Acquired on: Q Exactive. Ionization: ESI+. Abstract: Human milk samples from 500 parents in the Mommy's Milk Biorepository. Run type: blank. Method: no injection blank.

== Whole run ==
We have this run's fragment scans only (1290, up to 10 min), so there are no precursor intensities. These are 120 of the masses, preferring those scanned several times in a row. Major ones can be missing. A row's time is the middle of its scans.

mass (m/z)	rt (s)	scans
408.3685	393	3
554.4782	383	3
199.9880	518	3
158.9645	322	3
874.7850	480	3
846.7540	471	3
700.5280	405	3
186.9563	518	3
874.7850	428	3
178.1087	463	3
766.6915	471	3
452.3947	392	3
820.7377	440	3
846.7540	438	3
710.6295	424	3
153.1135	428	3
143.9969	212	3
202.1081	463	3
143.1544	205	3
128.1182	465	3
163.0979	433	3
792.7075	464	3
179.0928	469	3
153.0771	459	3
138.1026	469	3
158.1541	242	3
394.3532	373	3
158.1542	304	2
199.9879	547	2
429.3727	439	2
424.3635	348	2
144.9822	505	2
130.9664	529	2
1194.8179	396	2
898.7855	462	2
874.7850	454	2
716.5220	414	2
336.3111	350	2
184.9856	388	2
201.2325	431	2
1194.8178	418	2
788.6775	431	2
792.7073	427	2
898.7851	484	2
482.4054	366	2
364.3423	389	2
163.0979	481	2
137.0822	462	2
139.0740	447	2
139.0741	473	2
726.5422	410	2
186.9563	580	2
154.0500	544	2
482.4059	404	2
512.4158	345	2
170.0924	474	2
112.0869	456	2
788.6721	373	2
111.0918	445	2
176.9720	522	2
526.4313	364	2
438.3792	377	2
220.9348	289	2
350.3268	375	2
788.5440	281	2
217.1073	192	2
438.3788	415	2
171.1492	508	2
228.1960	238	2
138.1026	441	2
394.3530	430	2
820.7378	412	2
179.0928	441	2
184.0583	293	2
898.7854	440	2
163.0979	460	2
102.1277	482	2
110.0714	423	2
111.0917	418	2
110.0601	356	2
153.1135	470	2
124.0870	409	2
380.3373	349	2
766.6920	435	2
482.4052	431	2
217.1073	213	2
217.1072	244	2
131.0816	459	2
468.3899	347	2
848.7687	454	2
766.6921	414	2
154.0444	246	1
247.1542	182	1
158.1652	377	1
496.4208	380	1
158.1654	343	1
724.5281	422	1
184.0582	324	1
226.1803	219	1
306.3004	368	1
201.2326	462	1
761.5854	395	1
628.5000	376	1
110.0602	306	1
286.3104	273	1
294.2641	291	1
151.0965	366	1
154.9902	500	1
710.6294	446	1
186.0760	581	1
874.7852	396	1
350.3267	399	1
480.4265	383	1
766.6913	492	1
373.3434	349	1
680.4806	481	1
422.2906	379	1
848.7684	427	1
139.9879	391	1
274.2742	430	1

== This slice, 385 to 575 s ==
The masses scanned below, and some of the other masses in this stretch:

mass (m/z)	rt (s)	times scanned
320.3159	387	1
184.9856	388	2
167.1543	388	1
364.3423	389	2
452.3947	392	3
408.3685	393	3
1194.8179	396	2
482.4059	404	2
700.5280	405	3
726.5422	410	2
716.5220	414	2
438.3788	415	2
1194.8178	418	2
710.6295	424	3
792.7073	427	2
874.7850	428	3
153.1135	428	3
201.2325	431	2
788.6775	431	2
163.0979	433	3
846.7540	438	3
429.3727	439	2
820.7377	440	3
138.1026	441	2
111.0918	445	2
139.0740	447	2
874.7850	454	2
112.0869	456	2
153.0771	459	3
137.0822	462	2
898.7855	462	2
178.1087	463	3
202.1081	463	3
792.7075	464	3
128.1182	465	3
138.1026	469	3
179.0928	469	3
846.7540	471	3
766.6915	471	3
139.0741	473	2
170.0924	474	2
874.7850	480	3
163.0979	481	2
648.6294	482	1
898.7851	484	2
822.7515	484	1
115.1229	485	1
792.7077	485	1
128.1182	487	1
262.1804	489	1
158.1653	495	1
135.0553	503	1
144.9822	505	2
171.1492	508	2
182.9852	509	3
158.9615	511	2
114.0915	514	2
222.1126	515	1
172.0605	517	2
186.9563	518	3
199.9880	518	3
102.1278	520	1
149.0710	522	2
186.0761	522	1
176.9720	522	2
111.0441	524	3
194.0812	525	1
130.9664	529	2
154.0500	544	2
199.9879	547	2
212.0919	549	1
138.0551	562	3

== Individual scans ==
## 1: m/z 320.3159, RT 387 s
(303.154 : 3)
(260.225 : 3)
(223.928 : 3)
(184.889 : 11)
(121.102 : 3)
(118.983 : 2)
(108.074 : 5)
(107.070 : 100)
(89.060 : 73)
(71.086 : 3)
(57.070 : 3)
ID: Tentatively 2-(2-tetradecoxyethoxy)ethanol, CCCCCCCCCCCCCCOCCOCCO or a related isomer (C18H38O3, [M+NH4]+).

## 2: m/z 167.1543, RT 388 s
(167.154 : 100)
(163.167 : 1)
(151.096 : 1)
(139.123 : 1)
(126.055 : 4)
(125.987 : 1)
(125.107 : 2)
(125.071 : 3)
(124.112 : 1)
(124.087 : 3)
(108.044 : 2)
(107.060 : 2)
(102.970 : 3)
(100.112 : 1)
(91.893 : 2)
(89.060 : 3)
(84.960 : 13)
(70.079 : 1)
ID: Best ion formula, uncertain: C10H19N2+. Possibly formed in the source.

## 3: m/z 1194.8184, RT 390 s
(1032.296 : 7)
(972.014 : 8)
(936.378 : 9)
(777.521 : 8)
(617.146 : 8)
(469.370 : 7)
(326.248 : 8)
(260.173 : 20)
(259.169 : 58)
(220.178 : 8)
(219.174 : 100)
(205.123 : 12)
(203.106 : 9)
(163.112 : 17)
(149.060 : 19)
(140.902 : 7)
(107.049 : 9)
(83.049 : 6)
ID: Fragments: 259.169 C17H23O2+, 219.174 C15H23O+, 205.123 C13H17O2+, 163.112 C11H15O+, 149.060 C9H9O2+, 107.049 C7H7O+. Likely Antioxidant 1010, CC(C)(C)c1cc(CCC(=O)OCC(COC(=O)CCc2cc(C(C)(C)C)c(O)c(C(C)(C)C)c2)(COC(=O)CCc2cc(C(C)(C)C)c(O)c(C(C)(C)C)c2)COC(=O)CCc2cc(C(C)(C)C)c(O)c(C(C)(C)C)c2)cc(C(C)(C)C)c1O (C73H108O12, [M+NH4]+).
Candidates for C73H108O12 [M+NH4]+, with the chance of each:
  Antioxidant 1010, CC(C)(C)c1cc(CCC(=O)OCC(COC(=O)CCc2cc(C(C)(C)C)c(O)c(C(C)(C)C)c2)(COC(=O)CCc2cc(C(C)(C)C)c(O)c(C(C)(C)C)c2)COC(=O)CCc2cc(C(C)(C)C)c(O)c(C(C)(C)C)c2)cc(C(C)(C)C)c1O, p=0.71
  something else, p=0.29

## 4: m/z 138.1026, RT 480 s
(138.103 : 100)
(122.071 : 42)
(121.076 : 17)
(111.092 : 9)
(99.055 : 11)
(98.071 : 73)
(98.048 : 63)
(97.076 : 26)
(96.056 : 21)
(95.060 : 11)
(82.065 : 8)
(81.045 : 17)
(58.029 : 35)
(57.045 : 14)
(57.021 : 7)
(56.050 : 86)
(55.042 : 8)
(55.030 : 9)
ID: Fragment formulas: 122.071 C6H8N3+, 98.071 C4H8N3+, 56.050 C3H6N+. The ion is C7H12N3+.

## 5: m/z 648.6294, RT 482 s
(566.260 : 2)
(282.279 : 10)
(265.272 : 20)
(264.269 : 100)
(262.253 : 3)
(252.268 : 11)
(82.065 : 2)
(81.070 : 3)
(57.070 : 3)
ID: Assigned ions: 282.279 C18H36NO+, 264.269 C18H34N+, 252.268 C17H34N+. Level 3: Cer 18:1;O2/24:1 | C42H81NO3 | [M+H]+. Double-bond positions are not determined.

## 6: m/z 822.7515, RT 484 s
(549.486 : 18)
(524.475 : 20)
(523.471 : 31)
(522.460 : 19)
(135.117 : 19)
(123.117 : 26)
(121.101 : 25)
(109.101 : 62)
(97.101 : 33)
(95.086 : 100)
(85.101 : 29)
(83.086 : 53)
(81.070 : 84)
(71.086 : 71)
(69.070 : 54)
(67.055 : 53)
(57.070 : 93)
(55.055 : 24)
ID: Peaks explained: 95.086 C7H11+, 81.070 C6H9+, 71.086 C5H11+, 57.070 C4H9+. Best ion formula, uncertain: C51H100NO6+.

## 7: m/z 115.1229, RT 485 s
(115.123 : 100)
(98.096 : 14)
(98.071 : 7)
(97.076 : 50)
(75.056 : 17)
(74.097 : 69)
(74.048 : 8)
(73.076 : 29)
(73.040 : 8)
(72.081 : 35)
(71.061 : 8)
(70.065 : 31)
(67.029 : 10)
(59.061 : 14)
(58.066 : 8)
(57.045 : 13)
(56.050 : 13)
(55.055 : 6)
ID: Peaks explained: 74.097 C4H12N+, 73.076 C3H9N2+, 72.081 C4H10N+, 70.065 C4H8N+. The ion is C6H15N2+.

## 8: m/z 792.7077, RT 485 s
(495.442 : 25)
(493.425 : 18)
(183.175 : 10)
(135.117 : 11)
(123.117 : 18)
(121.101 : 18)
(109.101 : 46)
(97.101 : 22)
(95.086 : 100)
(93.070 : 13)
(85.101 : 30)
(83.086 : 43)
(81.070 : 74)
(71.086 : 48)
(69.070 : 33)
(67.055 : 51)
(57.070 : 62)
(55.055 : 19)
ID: Assigned ions: 95.086 C7H11+, 81.070 C6H9+, 67.055 C5H7+, 57.070 C4H9+. Best ion formula, uncertain: C49H94NO6+.

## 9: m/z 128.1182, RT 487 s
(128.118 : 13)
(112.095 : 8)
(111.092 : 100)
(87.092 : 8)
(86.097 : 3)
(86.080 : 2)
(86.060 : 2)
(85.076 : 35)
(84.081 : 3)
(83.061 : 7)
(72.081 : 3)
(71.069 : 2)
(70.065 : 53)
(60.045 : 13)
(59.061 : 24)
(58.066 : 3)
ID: Fragment formulas: 111.092 C6H11N2+, 70.065 C4H8N+. The ion is C6H14N3+.
Candidates for C6H13N3 [M+H]+, with the chance of each:
  2-(2-methyl-4,5-dihydroimidazol-1-yl)ethanamine, CC1=NCCN1CCN, p=0.10
  something else, p=0.90

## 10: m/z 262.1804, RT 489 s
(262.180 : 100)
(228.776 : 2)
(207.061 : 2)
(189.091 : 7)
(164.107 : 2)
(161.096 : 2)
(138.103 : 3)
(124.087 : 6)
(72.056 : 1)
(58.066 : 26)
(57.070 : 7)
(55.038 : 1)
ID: Fragment formulas: 189.091 C12H13O2+, 161.096 C11H13O+, 58.066 C3H8N+, 57.070 C4H9+. The ion is C16H24NO2+.

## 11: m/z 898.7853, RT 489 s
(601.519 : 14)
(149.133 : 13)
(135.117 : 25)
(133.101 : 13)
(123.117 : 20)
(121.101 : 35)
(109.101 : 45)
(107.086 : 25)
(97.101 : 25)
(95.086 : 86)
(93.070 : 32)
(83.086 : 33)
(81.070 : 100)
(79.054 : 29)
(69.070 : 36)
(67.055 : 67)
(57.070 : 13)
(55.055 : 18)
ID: Assigned ions: 109.101 C8H13+, 95.086 C7H11+, 81.070 C6H9+, 67.055 C5H7+. Ion C57H104NO6+, likely [M+NH4]+ of C57H100O6; structure open. Likely class: Glycerolipids.

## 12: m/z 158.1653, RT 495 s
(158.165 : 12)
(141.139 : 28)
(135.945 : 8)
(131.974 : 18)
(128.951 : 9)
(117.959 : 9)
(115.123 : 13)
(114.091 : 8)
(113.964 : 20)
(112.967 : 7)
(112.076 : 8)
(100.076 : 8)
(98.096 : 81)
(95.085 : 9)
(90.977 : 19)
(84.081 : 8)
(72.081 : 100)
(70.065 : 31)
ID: Peaks explained: 98.096 C6H12N+, 72.081 C4H10N+. Ion C8H20N3+, likely [M+H]+ of C8H19N3; structure open.
Candidates for C8H19N3 [M+H]+, with the chance of each:
  1,4,7-Triazacycloundecane, C1CCNCCNCCNC1, p=0.50
  1,4,8-triazacycloundecane, C1CNCCCNCCNC1, p=0.05
  something else, p=0.45

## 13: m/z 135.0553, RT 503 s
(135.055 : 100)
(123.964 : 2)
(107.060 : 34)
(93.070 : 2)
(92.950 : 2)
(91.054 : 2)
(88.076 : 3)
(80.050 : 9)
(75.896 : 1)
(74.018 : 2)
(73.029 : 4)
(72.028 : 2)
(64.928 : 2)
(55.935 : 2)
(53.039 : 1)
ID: Assigned ions: 107.060 C6H7N2+, 80.050 C5H6N+, 53.039 C4H5+. The ion is C7H7N2O+.

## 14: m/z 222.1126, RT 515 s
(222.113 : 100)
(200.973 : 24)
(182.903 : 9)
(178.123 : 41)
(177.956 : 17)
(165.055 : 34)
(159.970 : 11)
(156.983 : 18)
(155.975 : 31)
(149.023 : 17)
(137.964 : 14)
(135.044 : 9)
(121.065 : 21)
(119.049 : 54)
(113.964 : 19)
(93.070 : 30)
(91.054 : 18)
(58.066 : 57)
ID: Assigned product ions: 178.123 C11H16NO+, 165.055 C9H9O3+, 121.065 C8H9O+, 119.049 C8H7O+, 93.070 C7H9+, 58.066 C3H8N+. The ion is C12H16NO3+.

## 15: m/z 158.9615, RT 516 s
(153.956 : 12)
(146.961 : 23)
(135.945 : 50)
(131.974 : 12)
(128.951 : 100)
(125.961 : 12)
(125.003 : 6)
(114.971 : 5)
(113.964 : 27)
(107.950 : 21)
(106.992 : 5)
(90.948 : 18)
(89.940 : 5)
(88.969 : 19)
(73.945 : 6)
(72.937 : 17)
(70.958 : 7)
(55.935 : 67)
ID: Reads as salt cluster ion.

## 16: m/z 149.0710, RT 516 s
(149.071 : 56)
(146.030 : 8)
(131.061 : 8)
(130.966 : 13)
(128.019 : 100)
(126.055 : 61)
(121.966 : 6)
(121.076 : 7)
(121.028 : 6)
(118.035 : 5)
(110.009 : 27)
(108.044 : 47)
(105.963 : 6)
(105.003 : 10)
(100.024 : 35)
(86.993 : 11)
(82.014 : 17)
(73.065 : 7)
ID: Best ion formula, uncertain: C8H9N2O+. A better scan would help confirm this. Much of the strong signal is not assigned to this ion.

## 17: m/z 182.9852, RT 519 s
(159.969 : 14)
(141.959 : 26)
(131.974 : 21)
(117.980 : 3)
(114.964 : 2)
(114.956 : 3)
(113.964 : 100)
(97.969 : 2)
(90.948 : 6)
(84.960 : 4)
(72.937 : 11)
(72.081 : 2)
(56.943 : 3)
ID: Reads as inorganic or metal-containing ion.

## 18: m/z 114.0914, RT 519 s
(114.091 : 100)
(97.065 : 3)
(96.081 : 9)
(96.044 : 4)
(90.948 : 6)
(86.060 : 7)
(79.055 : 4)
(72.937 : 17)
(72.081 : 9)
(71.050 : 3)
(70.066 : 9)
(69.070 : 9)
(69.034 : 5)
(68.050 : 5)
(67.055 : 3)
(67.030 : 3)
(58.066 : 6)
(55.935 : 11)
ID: Ion C6H12NO+, likely [M+H]+ of C6H11NO; structure open.
Candidates, with the chance of each:
  Caprolactam, OC1=NCCCCC1 as [M+H]+, p=0.07
  Leucine, CC(C)CC(N)C(=O)O as [M+H-H2O]+, p=0.05
  1-(azetidin-2-yl)cyclopropan-1-ol, OC1(C2CCN2)CC1 as [M+H]+, p=0.04
  something else, p=0.84

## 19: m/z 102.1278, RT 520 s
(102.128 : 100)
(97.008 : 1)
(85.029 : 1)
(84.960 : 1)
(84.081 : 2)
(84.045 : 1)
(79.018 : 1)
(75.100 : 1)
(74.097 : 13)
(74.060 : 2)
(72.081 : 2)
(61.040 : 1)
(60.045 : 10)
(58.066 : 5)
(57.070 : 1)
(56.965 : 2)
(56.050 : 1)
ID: Peaks explained: 74.097 C4H12N+, 72.081 C4H10N+, 58.066 C3H8N+. Tentatively Triethylamine, CCN(CC)CC (C6H15N, [M+H]+). Likely class: Organonitrogen compounds.
Candidates for C6H15N [M+H]+, with the chance of each:
  Triethylamine, CCN(CC)CC, p=0.67
  something else, p=0.33

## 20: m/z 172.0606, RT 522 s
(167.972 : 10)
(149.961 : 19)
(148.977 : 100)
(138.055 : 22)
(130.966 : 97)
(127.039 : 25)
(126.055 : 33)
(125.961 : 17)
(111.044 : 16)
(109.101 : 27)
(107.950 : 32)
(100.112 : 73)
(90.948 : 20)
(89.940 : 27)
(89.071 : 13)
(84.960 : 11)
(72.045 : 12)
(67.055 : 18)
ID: Best ion formula, uncertain: C7H10NO4+. A better scan would help confirm this. Much of the strong signal is not assigned to this ion.

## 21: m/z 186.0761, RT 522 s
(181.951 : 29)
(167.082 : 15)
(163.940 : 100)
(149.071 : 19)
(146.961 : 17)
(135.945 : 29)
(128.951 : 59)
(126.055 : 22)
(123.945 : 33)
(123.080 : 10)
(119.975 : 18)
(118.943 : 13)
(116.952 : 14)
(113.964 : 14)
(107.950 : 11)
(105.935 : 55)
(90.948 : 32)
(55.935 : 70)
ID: Reads as inorganic or metal-containing ion. A better scan would help confirm this.

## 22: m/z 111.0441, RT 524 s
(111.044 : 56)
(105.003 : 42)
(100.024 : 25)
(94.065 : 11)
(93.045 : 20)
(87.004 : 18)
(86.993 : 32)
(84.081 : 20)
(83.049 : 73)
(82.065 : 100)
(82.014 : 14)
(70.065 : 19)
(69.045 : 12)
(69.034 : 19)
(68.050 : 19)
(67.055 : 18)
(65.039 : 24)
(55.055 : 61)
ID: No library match. No confident formula. Losses from the precursor: CO to 83.049, C2H2O to 69.034, CO2 to 67.055, CH2O2 to 65.039. Fragments with one fitting formula: 83.049 C5H7O+, 69.034 C4H5O+, 67.055 C5H7+, 65.039 C5H5+, 55.055 C4H7+.

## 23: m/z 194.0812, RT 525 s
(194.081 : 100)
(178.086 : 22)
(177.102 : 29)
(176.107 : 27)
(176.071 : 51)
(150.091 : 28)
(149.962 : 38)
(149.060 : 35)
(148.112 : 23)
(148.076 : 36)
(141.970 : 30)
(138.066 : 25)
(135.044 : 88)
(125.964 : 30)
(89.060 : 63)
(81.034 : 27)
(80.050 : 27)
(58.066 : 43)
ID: Fragments: 176.071 C10H10NO2+, 135.044 C8H7O2+, 89.060 C4H9O2+, 58.066 C3H8N+. The ion is C10H12NO3+.

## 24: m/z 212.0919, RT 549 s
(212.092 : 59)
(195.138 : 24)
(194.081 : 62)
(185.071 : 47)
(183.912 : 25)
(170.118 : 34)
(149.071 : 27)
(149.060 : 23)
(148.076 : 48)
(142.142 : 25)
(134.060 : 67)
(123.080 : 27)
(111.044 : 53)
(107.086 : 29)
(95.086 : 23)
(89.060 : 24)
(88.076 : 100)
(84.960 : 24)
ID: Assigned product ions: 194.081 C10H12NO3+, 148.076 C9H10NO+, 134.060 C8H8NO+, 111.044 C6H7O2+, 107.086 C8H11+, 88.076 C4H10NO+. The ion is C10H14NO4+.
Candidates for C10H13NO4 [M+H]+, with the chance of each:
  CC12C(O)=NC(=O)C1(CO)C1CCC2O1, p=0.05
  methyldopa, CC(N)(Cc1ccc(O)c(O)c1)C(=O)O, p=0.05
  CJ-14, COC(=O)c1ccc(C(O)C(C)O)cn1, p=0.04
  something else, p=0.86

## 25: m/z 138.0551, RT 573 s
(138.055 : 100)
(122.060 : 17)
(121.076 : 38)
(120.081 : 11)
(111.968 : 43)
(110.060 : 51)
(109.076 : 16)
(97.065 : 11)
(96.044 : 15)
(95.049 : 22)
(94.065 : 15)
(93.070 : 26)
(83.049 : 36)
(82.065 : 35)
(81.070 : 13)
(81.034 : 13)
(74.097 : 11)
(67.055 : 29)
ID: Peaks explained: 110.060 C6H8NO+, 83.049 C5H7O+. The ion is C7H8NO2+.

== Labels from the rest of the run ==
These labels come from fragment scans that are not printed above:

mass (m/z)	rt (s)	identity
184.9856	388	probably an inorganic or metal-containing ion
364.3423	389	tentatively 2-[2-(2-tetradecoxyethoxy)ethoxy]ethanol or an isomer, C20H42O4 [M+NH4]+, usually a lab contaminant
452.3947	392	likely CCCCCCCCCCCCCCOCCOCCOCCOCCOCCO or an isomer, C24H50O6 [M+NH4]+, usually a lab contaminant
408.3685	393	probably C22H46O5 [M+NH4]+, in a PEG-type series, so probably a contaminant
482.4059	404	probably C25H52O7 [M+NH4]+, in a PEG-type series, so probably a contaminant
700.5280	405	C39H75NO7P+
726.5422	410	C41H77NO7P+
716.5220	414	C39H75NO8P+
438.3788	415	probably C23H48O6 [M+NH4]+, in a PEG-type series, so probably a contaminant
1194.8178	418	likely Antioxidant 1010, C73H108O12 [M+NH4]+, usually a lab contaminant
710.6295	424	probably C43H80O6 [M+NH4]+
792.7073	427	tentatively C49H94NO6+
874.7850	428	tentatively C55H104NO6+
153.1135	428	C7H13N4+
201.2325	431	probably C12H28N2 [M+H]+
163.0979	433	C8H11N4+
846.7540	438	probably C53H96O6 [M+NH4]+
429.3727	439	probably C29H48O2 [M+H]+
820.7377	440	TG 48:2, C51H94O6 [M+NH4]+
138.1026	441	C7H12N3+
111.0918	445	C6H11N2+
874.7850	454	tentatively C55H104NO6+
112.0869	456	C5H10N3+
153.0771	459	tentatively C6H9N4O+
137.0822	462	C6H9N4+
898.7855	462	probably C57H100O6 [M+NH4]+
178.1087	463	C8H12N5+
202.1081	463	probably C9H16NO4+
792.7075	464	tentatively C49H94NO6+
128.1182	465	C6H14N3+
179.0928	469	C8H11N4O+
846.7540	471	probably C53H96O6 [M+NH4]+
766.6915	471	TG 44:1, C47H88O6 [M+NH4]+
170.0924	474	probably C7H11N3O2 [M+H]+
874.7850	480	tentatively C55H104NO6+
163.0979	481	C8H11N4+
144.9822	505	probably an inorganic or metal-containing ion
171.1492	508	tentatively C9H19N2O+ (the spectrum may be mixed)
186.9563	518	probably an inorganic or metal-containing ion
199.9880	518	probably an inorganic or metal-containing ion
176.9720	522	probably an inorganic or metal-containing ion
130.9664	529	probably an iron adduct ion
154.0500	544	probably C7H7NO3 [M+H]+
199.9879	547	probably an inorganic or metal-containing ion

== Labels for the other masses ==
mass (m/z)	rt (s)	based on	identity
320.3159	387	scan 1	tentatively 2-(2-tetradecoxyethoxy)ethanol or an isomer, C18H38O3 [M+NH4]+, usually a lab contaminant
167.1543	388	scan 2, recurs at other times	tentatively C10H19N2+ (perhaps background, or a peak's tail)
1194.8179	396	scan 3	likely Antioxidant 1010, C73H108O12 [M+NH4]+, usually a lab contaminant
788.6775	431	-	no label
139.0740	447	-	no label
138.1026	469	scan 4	C7H12N3+
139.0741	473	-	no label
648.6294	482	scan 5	Cer 18:1;O2/24:1, C42H81NO3 [M+H]+
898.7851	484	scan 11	probably C57H100O6 [M+NH4]+
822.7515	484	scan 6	tentatively C51H100NO6+
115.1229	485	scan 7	C6H15N2+
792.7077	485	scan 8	tentatively C49H94NO6+
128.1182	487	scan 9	C6H14N3+
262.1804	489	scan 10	C16H24NO2+
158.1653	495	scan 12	probably C8H19N3 [M+H]+
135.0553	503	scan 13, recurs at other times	C7H7N2O+ (perhaps background, or a peak's tail)
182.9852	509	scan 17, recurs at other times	probably an inorganic or metal-containing ion (perhaps background, or a peak's tail)
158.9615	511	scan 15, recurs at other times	probably a salt cluster ion (perhaps background, or a peak's tail)
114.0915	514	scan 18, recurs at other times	probably C6H11NO [M+H]+ (perhaps background, or a peak's tail)
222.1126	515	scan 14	C12H16NO3+
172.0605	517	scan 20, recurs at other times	tentatively C7H10NO4+ (the spectrum may be mixed) (perhaps background, or a peak's tail)
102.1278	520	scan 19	tentatively Triethylamine, C6H15N [M+H]+, usually a lab contaminant
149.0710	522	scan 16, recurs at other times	tentatively C8H9N2O+ (the spectrum may be mixed) (perhaps background, or a peak's tail)
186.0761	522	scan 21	probably an inorganic or metal-containing ion
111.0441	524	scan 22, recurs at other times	no label (perhaps background, or a peak's tail)
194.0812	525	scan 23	C10H12NO3+
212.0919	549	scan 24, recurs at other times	C10H14NO4+ (perhaps background, or a peak's tail)
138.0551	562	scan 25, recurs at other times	C7H8NO2+ (perhaps background, or a peak's tail)